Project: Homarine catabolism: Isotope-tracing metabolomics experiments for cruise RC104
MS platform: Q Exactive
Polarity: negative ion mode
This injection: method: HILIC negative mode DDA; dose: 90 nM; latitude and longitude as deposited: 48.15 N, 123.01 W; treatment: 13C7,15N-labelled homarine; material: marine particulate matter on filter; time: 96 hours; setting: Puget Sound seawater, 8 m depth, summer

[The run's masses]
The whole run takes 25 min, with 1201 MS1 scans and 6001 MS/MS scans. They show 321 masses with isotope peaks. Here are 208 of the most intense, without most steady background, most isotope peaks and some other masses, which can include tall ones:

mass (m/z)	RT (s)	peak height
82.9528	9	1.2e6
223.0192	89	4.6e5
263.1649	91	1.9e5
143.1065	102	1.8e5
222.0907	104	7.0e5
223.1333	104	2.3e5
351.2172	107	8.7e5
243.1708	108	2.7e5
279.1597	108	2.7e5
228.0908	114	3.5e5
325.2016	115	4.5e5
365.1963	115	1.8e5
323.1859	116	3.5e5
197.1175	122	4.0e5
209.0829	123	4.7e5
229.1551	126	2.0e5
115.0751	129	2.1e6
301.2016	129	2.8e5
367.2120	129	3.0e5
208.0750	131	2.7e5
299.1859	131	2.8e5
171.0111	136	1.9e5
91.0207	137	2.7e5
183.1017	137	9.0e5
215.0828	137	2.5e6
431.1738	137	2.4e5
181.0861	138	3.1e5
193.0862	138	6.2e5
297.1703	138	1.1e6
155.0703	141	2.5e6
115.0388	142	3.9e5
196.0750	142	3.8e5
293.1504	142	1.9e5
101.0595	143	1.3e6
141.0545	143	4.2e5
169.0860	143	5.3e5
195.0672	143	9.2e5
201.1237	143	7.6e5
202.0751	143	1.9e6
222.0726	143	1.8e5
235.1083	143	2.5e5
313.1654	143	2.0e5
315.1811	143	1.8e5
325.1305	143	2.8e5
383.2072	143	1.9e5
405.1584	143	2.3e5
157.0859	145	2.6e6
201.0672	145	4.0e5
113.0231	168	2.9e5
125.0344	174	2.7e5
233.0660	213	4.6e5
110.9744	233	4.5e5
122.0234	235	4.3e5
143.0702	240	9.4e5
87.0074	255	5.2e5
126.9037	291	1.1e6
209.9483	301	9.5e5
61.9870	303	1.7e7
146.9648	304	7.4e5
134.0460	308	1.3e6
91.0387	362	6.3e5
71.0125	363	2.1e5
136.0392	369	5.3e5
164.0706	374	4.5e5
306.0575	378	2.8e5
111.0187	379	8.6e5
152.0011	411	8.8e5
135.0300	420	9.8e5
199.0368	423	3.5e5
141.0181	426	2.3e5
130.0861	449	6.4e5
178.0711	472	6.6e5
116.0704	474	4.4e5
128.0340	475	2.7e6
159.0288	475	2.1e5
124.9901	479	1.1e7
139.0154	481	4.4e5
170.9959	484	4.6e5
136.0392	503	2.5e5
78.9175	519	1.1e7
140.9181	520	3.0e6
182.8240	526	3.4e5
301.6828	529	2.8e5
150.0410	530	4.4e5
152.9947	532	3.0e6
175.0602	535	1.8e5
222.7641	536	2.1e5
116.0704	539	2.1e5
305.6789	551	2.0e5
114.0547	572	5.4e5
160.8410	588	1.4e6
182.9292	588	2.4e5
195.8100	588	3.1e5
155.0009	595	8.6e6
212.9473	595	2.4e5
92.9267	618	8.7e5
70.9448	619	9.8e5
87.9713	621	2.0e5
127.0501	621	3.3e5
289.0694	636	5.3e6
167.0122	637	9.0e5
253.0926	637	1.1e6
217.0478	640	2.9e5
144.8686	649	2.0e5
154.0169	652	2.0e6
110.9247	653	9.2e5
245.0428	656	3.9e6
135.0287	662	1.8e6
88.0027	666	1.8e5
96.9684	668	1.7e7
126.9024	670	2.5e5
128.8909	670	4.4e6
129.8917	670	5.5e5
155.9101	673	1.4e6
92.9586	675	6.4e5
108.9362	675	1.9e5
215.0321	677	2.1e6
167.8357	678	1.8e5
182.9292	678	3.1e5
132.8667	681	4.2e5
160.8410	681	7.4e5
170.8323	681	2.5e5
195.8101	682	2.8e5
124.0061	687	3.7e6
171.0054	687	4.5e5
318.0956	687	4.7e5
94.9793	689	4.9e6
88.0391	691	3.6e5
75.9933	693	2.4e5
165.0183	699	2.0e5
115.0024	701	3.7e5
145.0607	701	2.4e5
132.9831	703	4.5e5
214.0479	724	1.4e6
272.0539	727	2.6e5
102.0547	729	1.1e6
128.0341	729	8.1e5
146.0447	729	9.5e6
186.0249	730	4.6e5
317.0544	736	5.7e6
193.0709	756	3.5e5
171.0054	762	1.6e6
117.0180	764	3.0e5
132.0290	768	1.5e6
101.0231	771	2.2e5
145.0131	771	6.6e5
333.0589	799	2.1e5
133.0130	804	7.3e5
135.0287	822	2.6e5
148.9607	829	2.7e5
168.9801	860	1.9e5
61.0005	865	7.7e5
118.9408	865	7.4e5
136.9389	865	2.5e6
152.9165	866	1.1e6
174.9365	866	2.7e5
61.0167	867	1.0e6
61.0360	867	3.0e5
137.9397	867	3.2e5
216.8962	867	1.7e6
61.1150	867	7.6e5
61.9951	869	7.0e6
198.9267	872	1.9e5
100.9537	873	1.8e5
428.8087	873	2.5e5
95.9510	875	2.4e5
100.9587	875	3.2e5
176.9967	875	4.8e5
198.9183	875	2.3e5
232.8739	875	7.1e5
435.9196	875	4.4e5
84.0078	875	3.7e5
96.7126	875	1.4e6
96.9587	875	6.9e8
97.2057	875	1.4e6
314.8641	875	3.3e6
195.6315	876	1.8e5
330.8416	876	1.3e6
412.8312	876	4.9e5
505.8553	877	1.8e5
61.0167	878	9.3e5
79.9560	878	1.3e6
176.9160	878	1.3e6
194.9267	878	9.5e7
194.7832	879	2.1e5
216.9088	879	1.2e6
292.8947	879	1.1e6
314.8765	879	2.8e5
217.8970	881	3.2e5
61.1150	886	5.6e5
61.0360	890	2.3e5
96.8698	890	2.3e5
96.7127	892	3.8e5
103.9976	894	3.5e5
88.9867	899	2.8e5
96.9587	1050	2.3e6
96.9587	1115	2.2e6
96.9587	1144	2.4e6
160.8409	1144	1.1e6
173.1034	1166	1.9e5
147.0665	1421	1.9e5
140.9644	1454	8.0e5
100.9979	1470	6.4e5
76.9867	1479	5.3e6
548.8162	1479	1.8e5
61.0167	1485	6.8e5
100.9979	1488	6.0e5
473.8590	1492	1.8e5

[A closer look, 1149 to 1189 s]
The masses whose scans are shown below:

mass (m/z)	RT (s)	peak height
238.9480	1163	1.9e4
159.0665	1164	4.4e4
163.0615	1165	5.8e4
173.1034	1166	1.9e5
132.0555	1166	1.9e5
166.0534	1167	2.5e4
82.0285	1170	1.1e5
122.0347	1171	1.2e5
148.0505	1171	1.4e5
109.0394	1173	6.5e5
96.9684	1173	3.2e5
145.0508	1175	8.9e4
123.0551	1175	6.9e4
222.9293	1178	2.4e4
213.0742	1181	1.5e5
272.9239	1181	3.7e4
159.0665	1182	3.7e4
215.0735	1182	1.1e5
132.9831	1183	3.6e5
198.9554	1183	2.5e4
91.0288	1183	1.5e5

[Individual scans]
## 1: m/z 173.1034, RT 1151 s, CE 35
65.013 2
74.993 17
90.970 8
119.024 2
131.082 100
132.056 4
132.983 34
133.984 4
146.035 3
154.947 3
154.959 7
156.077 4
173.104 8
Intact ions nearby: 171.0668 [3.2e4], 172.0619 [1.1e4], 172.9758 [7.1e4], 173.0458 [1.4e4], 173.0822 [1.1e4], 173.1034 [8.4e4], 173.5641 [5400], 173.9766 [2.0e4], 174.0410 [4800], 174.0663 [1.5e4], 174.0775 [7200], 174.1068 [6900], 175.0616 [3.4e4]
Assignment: Likely formula C6H14N4O2 ([M-H]-, ion C6H13N4O2-). A better scan would help confirm this. The spectrum may be mixed.
Peak formulas, by exact mass:
- 131.082 C5H11N2O2-
- 173.104 C6H13N4O2- (precursor)
Ranked candidates for C6H14N4O2 [M-H]-:
- Arginine, NC(N)=NCCCC(N)C(=O)O: 0.16
- not listed: 0.84

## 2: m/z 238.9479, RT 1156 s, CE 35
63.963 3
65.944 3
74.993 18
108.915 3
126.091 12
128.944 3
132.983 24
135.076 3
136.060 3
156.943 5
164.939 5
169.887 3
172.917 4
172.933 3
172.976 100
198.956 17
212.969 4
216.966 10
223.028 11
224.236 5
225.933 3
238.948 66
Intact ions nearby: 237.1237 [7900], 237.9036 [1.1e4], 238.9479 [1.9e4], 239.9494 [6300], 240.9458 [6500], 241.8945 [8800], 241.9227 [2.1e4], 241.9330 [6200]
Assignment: Likely inorganic or metal-containing ion.

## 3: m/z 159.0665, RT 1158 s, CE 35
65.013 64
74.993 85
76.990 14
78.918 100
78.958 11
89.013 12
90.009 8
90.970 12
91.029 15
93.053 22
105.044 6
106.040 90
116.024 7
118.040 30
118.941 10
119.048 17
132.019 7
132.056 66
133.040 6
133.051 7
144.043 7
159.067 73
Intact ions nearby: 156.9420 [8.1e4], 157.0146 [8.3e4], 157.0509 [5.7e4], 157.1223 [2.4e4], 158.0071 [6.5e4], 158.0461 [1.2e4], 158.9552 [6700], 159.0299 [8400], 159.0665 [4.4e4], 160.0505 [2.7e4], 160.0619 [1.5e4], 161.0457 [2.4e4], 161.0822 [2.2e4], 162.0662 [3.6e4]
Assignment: Best ion formula, uncertain: C8H7N4-. The call may need more than this one scan.
Peak formulas, by exact mass:
- 65.013 C3HN2-
- 90.009 C4N3-
- 91.029 C5H3N2-
- 105.044 C6H5N2-
- 106.040 C5H4N3-
- 118.040 C6H4N3-
- 119.048 C6H5N3-•
- 132.056 C7H6N3-
- 133.051 C6H5N4-
- 159.067 C8H7N4- (precursor)

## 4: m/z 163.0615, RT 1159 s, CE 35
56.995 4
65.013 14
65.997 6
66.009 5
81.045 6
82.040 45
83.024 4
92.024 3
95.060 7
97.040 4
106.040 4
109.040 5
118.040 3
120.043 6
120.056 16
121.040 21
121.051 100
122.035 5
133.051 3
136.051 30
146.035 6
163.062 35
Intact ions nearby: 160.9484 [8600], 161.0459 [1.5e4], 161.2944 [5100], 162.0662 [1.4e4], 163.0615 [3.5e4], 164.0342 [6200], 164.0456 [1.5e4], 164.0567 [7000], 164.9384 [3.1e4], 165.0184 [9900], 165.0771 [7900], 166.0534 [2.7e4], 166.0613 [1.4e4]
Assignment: Best ion formula, uncertain: C7H7N4O-. The call may need more than this one scan.
Peak formulas, by exact mass:
- 65.013 C3HN2-
- 65.997 C3NO-
- 81.045 C4H5N2-
- 82.040 C3H4N3-
- 95.060 C5H7N2-
- 97.040 C4H5N2O-
- 106.040 C5H4N3-
- 109.040 C5H5N2O-
- 120.056 C6H6N3-
- 121.040 C6H5N2O-
- 121.051 C5H5N4-
- 122.035 C5H4N3O-
- 136.051 C6H6N3O-
- 146.035 C7H4N3O-
- 163.062 C7H7N4O- (precursor)

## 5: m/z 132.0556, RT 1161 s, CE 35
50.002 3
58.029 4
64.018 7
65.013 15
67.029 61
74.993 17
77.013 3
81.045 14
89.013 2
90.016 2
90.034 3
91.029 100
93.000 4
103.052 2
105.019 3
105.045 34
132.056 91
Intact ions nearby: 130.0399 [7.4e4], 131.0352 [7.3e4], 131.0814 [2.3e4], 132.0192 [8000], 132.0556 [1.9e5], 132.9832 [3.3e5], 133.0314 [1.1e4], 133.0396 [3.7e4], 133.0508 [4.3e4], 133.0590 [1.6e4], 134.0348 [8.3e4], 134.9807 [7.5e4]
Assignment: Best ion formula, uncertain: C7H6N3-. The call may need more than this one scan.
Peak formulas, by exact mass:
- 64.018 C4H2N-
- 65.013 C3HN2-
- 67.029 C3H3N2-
- 91.029 C5H3N2-
- 105.045 C6H5N2-
- 132.056 C7H6N3- (precursor)

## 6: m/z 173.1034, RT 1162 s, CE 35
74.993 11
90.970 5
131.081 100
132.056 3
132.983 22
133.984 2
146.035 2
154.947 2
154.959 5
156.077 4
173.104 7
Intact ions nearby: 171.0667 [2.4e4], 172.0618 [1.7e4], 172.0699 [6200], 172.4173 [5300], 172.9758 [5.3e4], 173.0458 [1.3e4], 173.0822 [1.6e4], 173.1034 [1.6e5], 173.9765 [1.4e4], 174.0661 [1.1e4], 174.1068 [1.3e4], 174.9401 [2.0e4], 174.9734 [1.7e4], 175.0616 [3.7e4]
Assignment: Likely formula C6H14N4O2 ([M-H]-, ion C6H13N4O2-). A better scan would help confirm this.
Peak formulas, by exact mass:
- 131.081 C5H11N2O2-
- 173.104 C6H13N4O2- (precursor)
Ranked candidates for C6H14N4O2 [M-H]-:
- Arginine, NC(N)=NCCCC(N)C(=O)O: 0.16
- not listed: 0.84

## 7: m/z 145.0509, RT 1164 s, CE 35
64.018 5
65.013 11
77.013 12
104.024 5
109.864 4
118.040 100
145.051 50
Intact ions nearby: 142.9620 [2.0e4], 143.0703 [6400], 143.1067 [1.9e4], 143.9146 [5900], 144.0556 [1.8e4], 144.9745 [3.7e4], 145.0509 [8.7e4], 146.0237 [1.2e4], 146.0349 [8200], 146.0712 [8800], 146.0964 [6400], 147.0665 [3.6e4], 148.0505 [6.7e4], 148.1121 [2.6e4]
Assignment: Likely formula C7H6N4 ([M-H]-, ion C7H5N4-).
Peak formulas, by exact mass:
- 64.018 C4H2N-
- 65.013 C3HN2-
- 77.013 C4HN2-
- 118.040 C6H4N3-
- 145.051 C7H5N4- (precursor)

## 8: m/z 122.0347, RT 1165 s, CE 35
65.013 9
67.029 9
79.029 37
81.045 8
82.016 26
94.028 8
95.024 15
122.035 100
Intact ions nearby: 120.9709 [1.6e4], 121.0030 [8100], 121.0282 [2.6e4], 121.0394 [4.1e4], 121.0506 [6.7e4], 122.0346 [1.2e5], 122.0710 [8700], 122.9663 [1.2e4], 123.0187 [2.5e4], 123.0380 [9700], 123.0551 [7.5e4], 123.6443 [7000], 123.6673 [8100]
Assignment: Precursor loses HCN to 95.024, HNCO to 79.029. By mass alone: 95.024 C4H3N2O-, 79.029 C4H3N2-, 67.029 C3H3N2-.

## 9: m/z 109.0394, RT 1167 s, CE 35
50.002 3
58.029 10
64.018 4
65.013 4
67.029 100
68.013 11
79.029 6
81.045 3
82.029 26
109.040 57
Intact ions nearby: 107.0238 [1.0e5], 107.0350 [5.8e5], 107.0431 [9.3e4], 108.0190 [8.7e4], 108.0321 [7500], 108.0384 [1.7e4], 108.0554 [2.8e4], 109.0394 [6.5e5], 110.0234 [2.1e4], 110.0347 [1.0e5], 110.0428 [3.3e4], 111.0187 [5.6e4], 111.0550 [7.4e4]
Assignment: Precursor loses HCN to 82.029, C2H2O to 67.029. By mass alone: 82.029 C4H4NO-, 79.029 C4H3N2-, 68.013 C3H2NO-, 67.029 C3H3N2-.

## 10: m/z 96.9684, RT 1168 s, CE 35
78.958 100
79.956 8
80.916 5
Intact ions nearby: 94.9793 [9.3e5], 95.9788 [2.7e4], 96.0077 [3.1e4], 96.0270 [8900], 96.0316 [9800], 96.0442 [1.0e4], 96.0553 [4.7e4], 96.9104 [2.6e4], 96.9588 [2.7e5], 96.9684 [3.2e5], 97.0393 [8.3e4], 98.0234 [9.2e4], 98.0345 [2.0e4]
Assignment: Likely inorganic or metal-containing ion. A better scan would help confirm this. The spectrum may be mixed.

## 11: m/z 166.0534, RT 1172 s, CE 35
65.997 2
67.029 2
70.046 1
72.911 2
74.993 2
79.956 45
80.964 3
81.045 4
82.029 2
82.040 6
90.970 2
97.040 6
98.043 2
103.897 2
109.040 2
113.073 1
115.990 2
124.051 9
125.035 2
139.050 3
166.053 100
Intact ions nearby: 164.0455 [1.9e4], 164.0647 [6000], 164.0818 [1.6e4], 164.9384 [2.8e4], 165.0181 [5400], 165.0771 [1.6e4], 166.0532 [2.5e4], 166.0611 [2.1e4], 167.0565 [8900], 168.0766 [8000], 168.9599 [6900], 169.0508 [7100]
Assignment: Unknown.

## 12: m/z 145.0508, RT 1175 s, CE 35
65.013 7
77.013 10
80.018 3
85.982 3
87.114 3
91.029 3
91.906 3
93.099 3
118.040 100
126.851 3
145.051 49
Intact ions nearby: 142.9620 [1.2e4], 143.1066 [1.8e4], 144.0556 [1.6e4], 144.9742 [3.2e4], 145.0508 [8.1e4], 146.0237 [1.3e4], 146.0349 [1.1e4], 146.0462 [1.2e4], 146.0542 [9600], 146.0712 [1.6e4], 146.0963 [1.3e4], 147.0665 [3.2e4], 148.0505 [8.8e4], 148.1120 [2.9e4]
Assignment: Likely formula C7H6N4 ([M-H]-, ion C7H5N4-).
Peak formulas, by exact mass:
- 65.013 C3HN2-
- 77.013 C4HN2-
- 118.040 C6H4N3-
- 145.051 C7H5N4- (precursor)

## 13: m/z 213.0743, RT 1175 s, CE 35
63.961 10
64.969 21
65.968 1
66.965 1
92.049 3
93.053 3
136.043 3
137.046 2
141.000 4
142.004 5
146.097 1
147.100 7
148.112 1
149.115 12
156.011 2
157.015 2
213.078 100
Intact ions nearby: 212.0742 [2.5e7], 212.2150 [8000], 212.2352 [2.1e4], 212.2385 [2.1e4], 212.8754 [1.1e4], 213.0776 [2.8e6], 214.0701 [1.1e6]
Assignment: By mass alone: 92.049 C6H6N-. The spectrum may be mixed.

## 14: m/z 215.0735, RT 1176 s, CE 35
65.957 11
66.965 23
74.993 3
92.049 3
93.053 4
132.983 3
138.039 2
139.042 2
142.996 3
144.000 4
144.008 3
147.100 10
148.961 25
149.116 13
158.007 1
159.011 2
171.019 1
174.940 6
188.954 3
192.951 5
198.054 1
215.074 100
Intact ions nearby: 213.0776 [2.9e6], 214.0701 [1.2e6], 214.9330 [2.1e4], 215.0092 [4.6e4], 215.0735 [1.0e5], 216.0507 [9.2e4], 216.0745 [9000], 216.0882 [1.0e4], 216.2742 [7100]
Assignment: Unknown.

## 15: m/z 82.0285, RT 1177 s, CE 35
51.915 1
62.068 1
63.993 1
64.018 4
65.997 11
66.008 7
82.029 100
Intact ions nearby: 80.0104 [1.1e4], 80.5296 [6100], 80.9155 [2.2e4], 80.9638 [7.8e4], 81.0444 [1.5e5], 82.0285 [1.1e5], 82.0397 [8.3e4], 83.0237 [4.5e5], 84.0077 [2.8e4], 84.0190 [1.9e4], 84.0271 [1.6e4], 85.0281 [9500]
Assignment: Precursor loses H2O to 64.018. By mass alone: 64.018 C4H2N-.

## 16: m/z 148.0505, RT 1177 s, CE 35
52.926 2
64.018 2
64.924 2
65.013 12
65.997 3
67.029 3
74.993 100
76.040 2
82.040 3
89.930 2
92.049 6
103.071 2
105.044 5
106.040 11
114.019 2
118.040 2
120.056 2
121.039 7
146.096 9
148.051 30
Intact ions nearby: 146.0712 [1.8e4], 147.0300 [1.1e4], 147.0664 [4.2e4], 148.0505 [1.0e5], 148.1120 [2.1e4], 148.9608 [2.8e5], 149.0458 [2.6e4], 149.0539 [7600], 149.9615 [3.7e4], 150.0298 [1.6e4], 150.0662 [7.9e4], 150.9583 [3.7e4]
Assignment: Best ion formula, uncertain: C7H6N3O-. The call may need more than this one scan. Some main peaks are unassigned, so the spectrum may be mixed.

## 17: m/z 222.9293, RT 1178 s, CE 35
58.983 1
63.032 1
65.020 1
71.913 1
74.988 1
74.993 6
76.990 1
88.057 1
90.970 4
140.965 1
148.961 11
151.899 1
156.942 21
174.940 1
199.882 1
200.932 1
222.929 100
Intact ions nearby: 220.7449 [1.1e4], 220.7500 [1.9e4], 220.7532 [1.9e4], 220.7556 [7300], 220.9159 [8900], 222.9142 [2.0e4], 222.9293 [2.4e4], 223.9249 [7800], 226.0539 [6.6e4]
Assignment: Likely inorganic or metal-containing ion.

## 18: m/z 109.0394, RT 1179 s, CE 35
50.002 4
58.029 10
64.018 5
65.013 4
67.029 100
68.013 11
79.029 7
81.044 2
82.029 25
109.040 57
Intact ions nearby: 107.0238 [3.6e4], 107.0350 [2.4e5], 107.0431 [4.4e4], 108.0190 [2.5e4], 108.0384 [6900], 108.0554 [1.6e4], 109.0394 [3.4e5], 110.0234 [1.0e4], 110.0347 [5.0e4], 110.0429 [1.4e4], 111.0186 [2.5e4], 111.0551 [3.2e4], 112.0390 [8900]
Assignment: Precursor loses HCN to 82.029, C2H2O to 67.029. By mass alone: 82.029 C4H4NO-, 79.029 C4H3N2-, 68.013 C3H2NO-, 67.029 C3H3N2-.

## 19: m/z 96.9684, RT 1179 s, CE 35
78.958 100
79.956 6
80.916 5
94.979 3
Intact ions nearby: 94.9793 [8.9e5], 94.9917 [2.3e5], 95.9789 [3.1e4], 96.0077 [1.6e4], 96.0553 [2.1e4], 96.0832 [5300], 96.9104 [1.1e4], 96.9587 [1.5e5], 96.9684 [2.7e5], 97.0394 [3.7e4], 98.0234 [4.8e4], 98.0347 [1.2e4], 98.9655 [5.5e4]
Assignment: Likely inorganic or metal-containing ion.

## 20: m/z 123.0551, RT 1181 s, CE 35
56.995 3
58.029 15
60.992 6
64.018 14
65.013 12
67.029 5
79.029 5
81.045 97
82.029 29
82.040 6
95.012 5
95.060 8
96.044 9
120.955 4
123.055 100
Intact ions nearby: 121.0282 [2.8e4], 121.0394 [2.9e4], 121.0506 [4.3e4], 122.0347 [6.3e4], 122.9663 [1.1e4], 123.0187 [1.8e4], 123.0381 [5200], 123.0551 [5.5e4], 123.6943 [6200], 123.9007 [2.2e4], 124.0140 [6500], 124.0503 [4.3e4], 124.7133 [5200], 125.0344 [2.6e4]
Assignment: Precursor loses C2H2O to 81.045. By mass alone: 95.060 C5H7N2-, 82.040 C3H4N3-, 82.029 C4H4NO-, 81.045 C4H5N2-, 67.029 C3H3N2-, 64.018 C4H2N-.

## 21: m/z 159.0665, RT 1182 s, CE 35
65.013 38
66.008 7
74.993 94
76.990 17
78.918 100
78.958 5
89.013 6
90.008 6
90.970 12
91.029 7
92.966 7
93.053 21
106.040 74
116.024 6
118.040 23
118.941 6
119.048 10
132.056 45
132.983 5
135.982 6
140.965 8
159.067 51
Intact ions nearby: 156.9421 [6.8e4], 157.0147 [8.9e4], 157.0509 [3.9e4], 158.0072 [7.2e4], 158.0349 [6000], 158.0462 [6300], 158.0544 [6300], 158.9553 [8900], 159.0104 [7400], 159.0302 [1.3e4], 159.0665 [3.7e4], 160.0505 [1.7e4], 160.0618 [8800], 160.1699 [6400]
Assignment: Best ion formula, uncertain: C8H7N4-. The call may need more than this one scan.

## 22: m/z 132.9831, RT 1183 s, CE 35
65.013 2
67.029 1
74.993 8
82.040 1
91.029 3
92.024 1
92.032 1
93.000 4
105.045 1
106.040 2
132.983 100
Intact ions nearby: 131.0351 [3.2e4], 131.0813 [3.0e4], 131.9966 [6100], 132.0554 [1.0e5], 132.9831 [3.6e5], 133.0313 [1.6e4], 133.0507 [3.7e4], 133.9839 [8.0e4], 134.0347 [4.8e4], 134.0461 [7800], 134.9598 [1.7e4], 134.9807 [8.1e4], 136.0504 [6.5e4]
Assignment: Unassigned.

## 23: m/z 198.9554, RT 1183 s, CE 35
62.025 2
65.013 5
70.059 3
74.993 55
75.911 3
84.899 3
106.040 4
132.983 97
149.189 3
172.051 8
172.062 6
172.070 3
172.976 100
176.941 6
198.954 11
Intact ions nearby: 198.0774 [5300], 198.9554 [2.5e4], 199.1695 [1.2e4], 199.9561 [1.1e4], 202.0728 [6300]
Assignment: Likely inorganic or metal-containing ion.

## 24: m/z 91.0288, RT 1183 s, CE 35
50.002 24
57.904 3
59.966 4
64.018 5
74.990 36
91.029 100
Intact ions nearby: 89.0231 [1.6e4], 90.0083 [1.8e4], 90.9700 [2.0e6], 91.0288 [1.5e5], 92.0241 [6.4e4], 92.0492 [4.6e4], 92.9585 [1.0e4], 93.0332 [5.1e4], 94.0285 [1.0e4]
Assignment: By mass alone: 64.018 C4H2N-. The spectrum may be mixed.

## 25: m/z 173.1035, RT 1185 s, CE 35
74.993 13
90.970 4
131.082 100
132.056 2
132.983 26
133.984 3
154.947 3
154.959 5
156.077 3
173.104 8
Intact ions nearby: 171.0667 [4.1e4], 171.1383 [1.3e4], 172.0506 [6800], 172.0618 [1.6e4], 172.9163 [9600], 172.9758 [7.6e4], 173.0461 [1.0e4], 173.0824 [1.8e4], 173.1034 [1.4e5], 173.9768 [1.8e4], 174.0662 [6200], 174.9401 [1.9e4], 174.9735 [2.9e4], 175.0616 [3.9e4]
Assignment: Best ion formula, uncertain: C6H13N4O2-. A better scan would help confirm this.
Peak formulas, by exact mass:
- 131.082 C5H11N2O2-
- 173.104 C6H13N4O2- (precursor)
Ranked candidates for C6H14N4O2 [M-H]-:
- Arginine, NC(N)=NCCCC(N)C(=O)O: 0.14
- not listed: 0.86

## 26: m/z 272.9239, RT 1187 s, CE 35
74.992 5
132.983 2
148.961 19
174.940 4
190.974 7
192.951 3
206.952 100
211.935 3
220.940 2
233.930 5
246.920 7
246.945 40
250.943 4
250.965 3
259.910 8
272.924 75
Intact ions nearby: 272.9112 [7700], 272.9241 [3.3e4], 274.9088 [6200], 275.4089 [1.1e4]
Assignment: Likely inorganic or metal-containing ion.

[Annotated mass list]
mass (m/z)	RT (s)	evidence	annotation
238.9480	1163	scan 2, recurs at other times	probably an inorganic or metal-containing ion (perhaps background, or a peak's tail)
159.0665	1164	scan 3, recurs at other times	tentatively C8H7N4- (perhaps background, or a peak's tail)
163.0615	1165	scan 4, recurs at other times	tentatively C7H7N4O- (perhaps background, or a peak's tail)
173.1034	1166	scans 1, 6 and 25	probably C6H14N4O2 [M-H]- (the spectrum may be mixed)
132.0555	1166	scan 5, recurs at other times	tentatively C7H6N3- (perhaps background, or a peak's tail)
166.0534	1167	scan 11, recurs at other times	unlabelled (perhaps background, or a peak's tail)
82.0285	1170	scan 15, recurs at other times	unlabelled (perhaps background, or a peak's tail)
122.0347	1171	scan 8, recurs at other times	unlabelled (perhaps background, or a peak's tail)
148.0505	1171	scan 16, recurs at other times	tentatively C7H6N3O- (the spectrum may be mixed) (perhaps background, or a peak's tail)
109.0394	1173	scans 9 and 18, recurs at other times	unlabelled (perhaps background, or a peak's tail)
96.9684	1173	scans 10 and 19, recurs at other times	probably an inorganic or metal-containing ion (perhaps background, or a peak's tail)
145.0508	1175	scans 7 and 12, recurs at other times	probably C7H6N4 [M-H]- (perhaps background, or a peak's tail)
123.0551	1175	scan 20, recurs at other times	unlabelled (perhaps background, or a peak's tail)
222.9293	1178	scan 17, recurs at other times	probably an inorganic or metal-containing ion (perhaps background, or a peak's tail)
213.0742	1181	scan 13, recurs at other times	unlabelled (perhaps background, or a peak's tail)
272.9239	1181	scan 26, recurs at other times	probably an inorganic or metal-containing ion (perhaps background, or a peak's tail)
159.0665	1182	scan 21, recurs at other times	tentatively C8H7N4- (perhaps background, or a peak's tail)
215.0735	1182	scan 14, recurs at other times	unlabelled (perhaps background, or a peak's tail)
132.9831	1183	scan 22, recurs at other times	unlabelled (perhaps background, or a peak's tail)
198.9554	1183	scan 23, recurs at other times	probably an inorganic or metal-containing ion (perhaps background, or a peak's tail)
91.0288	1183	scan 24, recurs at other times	unlabelled (perhaps background, or a peak's tail)